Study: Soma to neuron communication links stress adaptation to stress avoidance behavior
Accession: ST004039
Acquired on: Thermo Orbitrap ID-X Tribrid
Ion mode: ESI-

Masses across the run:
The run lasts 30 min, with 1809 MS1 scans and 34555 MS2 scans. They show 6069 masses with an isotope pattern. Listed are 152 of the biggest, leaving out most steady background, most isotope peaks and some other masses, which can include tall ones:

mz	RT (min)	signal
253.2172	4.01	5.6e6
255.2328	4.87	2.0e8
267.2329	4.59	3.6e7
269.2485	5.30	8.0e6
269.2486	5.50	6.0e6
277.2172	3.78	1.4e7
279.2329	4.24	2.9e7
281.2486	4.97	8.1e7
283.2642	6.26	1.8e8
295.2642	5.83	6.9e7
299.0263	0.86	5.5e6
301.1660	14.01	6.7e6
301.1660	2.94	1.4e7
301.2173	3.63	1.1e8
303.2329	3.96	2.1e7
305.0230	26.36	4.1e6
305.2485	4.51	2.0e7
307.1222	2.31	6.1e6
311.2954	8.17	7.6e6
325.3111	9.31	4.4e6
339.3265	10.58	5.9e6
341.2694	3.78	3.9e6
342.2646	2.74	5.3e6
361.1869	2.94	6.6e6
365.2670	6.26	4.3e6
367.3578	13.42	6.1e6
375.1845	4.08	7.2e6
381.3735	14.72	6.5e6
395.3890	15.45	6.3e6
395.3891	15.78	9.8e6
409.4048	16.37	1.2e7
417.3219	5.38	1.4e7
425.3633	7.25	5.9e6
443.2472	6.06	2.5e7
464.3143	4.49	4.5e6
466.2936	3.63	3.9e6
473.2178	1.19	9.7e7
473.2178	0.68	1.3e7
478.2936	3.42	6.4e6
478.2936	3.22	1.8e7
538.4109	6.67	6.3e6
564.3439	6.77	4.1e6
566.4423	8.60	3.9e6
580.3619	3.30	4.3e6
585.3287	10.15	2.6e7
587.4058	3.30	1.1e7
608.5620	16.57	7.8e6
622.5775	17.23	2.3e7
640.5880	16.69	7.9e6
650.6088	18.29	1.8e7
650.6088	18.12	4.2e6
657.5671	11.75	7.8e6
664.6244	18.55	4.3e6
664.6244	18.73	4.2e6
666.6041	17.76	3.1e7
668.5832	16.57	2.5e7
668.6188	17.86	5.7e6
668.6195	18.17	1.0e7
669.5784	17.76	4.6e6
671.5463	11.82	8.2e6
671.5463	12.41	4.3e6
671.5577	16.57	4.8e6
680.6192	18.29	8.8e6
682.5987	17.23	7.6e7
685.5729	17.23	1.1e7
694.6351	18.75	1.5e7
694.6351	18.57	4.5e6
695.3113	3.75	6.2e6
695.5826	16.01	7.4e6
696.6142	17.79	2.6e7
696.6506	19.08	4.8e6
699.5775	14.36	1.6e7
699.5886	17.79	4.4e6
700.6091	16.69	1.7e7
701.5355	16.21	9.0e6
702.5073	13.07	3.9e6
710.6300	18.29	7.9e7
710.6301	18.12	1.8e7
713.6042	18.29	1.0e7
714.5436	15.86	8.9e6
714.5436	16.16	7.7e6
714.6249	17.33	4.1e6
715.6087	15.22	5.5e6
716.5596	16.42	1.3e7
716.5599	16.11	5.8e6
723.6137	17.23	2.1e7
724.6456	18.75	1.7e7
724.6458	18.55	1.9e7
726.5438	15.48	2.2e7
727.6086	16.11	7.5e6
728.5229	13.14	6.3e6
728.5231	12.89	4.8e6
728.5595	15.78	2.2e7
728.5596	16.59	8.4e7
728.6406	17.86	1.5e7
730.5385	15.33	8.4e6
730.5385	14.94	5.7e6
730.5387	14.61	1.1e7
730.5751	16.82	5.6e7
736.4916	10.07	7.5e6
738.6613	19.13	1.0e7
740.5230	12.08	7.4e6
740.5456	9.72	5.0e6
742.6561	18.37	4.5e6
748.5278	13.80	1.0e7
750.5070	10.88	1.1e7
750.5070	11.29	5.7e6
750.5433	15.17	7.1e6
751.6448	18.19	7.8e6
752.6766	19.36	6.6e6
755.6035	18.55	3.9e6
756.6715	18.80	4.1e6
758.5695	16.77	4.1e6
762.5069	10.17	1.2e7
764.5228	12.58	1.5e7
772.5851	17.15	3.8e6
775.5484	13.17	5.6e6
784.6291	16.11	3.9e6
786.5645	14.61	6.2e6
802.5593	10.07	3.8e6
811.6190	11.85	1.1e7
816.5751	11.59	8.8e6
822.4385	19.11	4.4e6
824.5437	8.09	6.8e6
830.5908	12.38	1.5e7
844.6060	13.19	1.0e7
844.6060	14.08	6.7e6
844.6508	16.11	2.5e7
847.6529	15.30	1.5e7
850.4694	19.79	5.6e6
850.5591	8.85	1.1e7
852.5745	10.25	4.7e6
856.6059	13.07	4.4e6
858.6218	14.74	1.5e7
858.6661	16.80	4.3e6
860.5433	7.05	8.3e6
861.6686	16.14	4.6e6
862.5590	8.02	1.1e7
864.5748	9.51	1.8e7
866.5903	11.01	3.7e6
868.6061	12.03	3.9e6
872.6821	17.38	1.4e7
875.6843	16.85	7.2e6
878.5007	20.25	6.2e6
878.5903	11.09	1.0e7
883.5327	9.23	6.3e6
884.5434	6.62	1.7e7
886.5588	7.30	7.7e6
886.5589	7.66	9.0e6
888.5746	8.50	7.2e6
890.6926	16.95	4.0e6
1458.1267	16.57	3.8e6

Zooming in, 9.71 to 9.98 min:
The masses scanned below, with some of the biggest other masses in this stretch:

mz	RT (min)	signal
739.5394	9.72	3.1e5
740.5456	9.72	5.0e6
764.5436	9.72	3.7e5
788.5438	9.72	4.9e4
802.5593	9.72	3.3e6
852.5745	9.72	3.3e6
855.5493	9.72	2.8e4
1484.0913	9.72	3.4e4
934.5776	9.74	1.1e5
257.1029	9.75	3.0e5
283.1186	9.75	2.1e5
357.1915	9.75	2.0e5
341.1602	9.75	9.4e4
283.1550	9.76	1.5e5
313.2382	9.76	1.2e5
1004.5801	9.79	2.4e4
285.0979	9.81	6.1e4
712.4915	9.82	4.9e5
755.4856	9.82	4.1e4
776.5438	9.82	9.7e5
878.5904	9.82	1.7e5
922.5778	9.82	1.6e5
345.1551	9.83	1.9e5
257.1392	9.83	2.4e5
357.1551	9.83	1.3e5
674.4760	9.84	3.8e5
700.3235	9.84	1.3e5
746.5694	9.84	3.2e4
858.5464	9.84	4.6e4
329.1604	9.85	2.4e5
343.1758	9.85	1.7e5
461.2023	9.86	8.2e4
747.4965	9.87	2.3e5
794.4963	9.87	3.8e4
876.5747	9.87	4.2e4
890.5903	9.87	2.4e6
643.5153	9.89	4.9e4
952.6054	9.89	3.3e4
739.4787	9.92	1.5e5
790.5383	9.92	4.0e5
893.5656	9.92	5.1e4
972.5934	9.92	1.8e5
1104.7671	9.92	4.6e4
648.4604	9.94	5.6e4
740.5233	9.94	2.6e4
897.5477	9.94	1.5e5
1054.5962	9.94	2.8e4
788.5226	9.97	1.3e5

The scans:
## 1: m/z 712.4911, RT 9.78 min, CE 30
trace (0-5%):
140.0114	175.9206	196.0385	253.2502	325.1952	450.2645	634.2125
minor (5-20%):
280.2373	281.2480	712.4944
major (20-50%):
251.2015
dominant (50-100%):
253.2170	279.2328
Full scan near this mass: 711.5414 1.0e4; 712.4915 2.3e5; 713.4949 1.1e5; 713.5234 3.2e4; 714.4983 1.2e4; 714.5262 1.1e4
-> Fragments: 281.2480 C18H33O2-, 279.2328 C18H31O2-, 253.2170 C16H29O2-, 251.2015 C16H27O2-. Fragments are those of a phosphatidylethanolamine. Mass fits PE 16:1_18:2, C39H72NO8P, as [M-H]-.

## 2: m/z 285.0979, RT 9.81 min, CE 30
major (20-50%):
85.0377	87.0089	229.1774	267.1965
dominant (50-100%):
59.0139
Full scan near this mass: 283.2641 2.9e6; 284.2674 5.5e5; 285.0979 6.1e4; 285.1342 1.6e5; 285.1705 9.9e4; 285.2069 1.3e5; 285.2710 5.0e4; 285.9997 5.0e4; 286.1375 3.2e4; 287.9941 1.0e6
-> Fragment formulas: 87.0089 C3H3O3-, 59.0139 C2H3O2-. The ion is C13H17O7-.

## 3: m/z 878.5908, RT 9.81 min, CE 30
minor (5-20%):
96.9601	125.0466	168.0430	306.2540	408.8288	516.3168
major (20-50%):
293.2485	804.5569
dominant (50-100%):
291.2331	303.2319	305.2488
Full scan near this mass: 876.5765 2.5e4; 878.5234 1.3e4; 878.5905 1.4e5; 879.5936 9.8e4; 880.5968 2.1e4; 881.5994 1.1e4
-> phosphatidylcholine; PC 39:6; C47H82NO8P; [M+CH3COO]-.

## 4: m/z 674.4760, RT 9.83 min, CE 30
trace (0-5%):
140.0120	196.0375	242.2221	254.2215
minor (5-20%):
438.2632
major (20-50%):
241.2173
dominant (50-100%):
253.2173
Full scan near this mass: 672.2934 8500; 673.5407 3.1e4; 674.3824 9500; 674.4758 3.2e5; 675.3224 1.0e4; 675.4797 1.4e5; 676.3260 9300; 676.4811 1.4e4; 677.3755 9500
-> phosphatidylethanolamine; PE 15:0_16:1; C36H70NO8P; [M-H]-. Chain lengths come from the fragments; sn-positions and double-bond positions are open.

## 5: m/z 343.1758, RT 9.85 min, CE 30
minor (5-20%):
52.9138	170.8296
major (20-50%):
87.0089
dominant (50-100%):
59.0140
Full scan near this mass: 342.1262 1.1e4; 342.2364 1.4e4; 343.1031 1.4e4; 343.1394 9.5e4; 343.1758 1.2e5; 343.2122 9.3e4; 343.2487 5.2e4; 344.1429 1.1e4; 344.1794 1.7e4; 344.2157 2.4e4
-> The ion is C17H27O7-.

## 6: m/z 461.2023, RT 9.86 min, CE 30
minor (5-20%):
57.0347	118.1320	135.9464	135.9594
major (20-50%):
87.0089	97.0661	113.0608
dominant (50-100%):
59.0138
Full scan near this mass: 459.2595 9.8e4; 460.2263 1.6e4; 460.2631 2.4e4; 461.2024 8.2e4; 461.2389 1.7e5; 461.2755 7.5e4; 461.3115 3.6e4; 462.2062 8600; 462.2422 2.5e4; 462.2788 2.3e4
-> Assigned product ions: 113.0608 C6H9O2-, 59.0138 C2H3O2-. The ion is C21H33O11-.

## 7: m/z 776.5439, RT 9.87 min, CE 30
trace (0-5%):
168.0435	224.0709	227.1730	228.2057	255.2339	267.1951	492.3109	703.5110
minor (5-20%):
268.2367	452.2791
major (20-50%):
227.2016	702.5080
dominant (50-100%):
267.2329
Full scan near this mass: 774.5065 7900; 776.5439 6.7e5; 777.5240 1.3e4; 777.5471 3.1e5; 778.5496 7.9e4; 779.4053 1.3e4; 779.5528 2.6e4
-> [M+CH3COO]- of PC 14:0_17:1, C39H76NO8P (rule-based lipid annotation).

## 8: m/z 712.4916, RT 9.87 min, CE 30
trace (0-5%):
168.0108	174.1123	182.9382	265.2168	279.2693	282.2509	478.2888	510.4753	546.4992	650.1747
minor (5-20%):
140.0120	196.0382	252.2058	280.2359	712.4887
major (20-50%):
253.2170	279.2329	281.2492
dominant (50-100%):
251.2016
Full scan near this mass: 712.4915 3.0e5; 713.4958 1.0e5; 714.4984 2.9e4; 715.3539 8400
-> PE 34:3, C39H72NO8P, [M-H]-; phosphatidylethanolamine by its class-specific fragments. Sum composition; the individual chains are not resolved.

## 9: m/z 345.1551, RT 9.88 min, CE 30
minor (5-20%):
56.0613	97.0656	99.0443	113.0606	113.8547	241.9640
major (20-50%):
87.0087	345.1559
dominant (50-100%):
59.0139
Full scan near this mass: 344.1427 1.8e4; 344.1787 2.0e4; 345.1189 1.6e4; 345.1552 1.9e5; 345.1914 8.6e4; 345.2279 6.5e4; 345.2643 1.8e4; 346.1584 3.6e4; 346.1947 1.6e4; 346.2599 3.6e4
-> Assigned ions: 113.0606 C6H9O2-, 97.0656 C6H9O-, 87.0087 C3H3O3-, 59.0139 C2H3O2-. The ion is C16H25O8-.

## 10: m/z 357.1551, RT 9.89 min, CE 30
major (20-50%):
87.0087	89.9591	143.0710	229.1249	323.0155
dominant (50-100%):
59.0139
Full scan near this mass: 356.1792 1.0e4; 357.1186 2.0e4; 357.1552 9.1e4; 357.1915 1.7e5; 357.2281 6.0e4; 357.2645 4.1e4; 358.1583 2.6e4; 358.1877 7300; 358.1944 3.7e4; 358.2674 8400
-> The ion is C17H25O8-.

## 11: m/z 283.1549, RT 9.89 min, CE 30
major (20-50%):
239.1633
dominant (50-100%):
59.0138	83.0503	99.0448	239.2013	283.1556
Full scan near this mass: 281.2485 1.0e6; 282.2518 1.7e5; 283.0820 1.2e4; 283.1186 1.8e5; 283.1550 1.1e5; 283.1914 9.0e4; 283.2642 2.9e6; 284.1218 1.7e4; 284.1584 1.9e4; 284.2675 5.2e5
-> The ion is C15H23O5-.

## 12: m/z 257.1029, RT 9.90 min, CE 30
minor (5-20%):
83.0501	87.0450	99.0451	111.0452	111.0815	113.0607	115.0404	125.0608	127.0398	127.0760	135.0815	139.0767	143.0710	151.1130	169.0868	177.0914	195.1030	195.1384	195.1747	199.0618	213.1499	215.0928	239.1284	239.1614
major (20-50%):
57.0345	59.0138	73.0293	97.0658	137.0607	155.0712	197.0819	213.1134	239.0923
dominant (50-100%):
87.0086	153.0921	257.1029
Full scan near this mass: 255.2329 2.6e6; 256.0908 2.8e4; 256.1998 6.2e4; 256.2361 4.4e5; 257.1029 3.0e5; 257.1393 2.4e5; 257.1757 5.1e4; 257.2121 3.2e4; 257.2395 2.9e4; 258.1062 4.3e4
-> The ion is C12H17O6-.

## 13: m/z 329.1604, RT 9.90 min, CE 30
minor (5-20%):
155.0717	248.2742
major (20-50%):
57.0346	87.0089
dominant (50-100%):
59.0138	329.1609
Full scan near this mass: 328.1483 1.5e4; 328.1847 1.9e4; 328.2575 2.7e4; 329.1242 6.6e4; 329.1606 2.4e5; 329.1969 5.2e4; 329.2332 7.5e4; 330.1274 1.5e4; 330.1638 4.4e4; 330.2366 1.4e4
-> Ion formula probably C16H25O7-.

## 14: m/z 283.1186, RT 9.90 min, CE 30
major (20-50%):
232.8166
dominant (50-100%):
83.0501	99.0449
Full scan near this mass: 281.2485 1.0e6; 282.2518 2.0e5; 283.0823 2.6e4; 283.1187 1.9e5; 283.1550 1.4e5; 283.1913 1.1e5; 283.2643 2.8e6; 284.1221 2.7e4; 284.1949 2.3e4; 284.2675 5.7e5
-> The ion is C14H19O6-.

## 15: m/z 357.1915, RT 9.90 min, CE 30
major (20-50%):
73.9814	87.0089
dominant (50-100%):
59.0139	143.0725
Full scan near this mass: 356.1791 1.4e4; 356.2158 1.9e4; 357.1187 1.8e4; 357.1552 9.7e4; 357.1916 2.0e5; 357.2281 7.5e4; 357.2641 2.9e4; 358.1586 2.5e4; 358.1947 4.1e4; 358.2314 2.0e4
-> The ion is C18H29O7-.

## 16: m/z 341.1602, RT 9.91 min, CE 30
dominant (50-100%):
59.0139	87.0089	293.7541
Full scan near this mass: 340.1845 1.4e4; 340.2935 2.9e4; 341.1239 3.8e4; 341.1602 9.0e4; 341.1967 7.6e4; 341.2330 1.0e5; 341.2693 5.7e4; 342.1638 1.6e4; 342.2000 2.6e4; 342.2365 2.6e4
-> Assigned product ions: 87.0089 C3H3O3-, 59.0139 C2H3O2-. The ion is C17H25O7-.

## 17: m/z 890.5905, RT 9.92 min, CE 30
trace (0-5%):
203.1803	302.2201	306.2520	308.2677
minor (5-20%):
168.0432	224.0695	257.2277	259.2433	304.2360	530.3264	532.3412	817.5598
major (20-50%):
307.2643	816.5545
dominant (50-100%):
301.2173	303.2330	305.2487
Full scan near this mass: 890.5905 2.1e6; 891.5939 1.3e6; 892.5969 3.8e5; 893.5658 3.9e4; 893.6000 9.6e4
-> Level 3: PC 40:7 | C48H82NO8P | [M+CH3COO]-.

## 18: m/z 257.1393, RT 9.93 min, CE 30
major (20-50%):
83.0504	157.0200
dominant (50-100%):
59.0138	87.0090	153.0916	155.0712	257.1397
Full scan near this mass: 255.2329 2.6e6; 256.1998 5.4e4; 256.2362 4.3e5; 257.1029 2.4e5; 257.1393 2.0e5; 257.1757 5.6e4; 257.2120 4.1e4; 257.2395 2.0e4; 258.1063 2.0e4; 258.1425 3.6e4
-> The ion is C13H21O5-.

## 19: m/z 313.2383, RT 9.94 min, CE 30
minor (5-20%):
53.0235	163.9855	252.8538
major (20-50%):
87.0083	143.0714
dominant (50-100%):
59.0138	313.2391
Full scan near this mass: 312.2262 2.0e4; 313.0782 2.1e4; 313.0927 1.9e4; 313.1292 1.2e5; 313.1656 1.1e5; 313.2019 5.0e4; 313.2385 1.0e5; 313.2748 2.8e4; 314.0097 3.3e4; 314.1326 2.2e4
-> The ion is C18H33O4-. Possibly formed in the source.

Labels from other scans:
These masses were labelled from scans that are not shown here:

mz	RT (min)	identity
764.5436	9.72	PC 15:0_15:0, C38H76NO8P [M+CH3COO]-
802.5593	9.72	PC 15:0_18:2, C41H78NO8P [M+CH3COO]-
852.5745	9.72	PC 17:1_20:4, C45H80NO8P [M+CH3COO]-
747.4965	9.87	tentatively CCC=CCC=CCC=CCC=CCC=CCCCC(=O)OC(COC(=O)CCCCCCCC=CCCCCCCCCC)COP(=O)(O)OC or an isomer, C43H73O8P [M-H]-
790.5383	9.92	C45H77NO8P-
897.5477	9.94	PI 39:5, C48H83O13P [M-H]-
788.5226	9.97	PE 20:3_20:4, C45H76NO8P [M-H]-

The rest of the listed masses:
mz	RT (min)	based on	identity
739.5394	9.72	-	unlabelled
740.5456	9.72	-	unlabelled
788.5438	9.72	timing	probably [M+HCOO]- of the molecule that gives 802.5593 (PC 15:0_18:2)
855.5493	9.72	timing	probably [M+NO3]- of the molecule that gives 852.5745 (PC 17:1_20:4)
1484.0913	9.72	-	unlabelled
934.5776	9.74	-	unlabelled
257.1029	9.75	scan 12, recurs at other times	C12H17O6- (perhaps background, or a peak's tail)
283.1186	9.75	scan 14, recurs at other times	C14H19O6- (perhaps background, or a peak's tail)
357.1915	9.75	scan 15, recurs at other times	C18H29O7- (perhaps background, or a peak's tail)
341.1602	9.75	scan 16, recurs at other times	C17H25O7- (perhaps background, or a peak's tail)
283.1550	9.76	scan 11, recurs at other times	C15H23O5- (perhaps background, or a peak's tail)
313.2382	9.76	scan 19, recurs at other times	C18H33O4- (perhaps background, or a peak's tail)
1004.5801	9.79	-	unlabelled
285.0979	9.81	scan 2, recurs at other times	C13H17O7- (perhaps background, or a peak's tail)
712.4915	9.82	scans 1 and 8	PE 16:1_18:2, C39H72NO8P [M-H]-
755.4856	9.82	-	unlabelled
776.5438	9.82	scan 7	PC 14:0_17:1, C39H76NO8P [M+CH3COO]-
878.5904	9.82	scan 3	PC 39:6, C47H82NO8P [M+CH3COO]-
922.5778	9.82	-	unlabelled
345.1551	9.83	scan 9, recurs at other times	C16H25O8- (perhaps background, or a peak's tail)
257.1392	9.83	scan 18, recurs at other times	C13H21O5- (perhaps background, or a peak's tail)
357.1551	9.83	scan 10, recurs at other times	C17H25O8- (perhaps background, or a peak's tail)
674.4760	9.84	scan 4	PE 15:0_16:1, C36H70NO8P [M-H]-
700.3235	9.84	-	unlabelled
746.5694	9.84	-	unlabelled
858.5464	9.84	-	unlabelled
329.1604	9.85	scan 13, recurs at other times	tentatively C16H25O7- (perhaps background, or a peak's tail)
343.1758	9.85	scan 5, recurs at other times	C17H27O7- (perhaps background, or a peak's tail)
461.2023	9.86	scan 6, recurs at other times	C21H33O11- (perhaps background, or a peak's tail)
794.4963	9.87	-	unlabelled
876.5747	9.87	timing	probably [M+HCOO]- of the molecule that gives 890.5903 (PC 40:7)
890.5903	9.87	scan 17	PC 40:7, C48H82NO8P [M+CH3COO]-
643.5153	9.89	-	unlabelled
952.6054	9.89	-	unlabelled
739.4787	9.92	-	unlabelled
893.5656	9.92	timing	probably [M+NO3]- of the molecule that gives 890.5903 (PC 40:7)
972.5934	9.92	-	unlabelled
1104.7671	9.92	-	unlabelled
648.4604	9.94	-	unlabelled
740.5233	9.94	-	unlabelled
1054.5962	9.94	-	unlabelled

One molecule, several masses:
- At 9.72 min, 2 masses probably come from one molecule, PC 15:0_18:2 (C41H78NO8P): 802.5593 [M+CH3COO]- and 788.5438 [M+HCOO]-.
- At 9.72 min, 2 masses probably come from one molecule, PC 17:1_20:4 (C45H80NO8P): 852.5745 [M+CH3COO]- and 855.5493 [M+NO3]-.
- At 9.87 min, 3 masses probably come from one molecule, PC 40:7 (C48H82NO8P): 890.5903 [M+CH3COO]-, 876.5747 [M+HCOO]- and 893.5656 [M+NO3]-.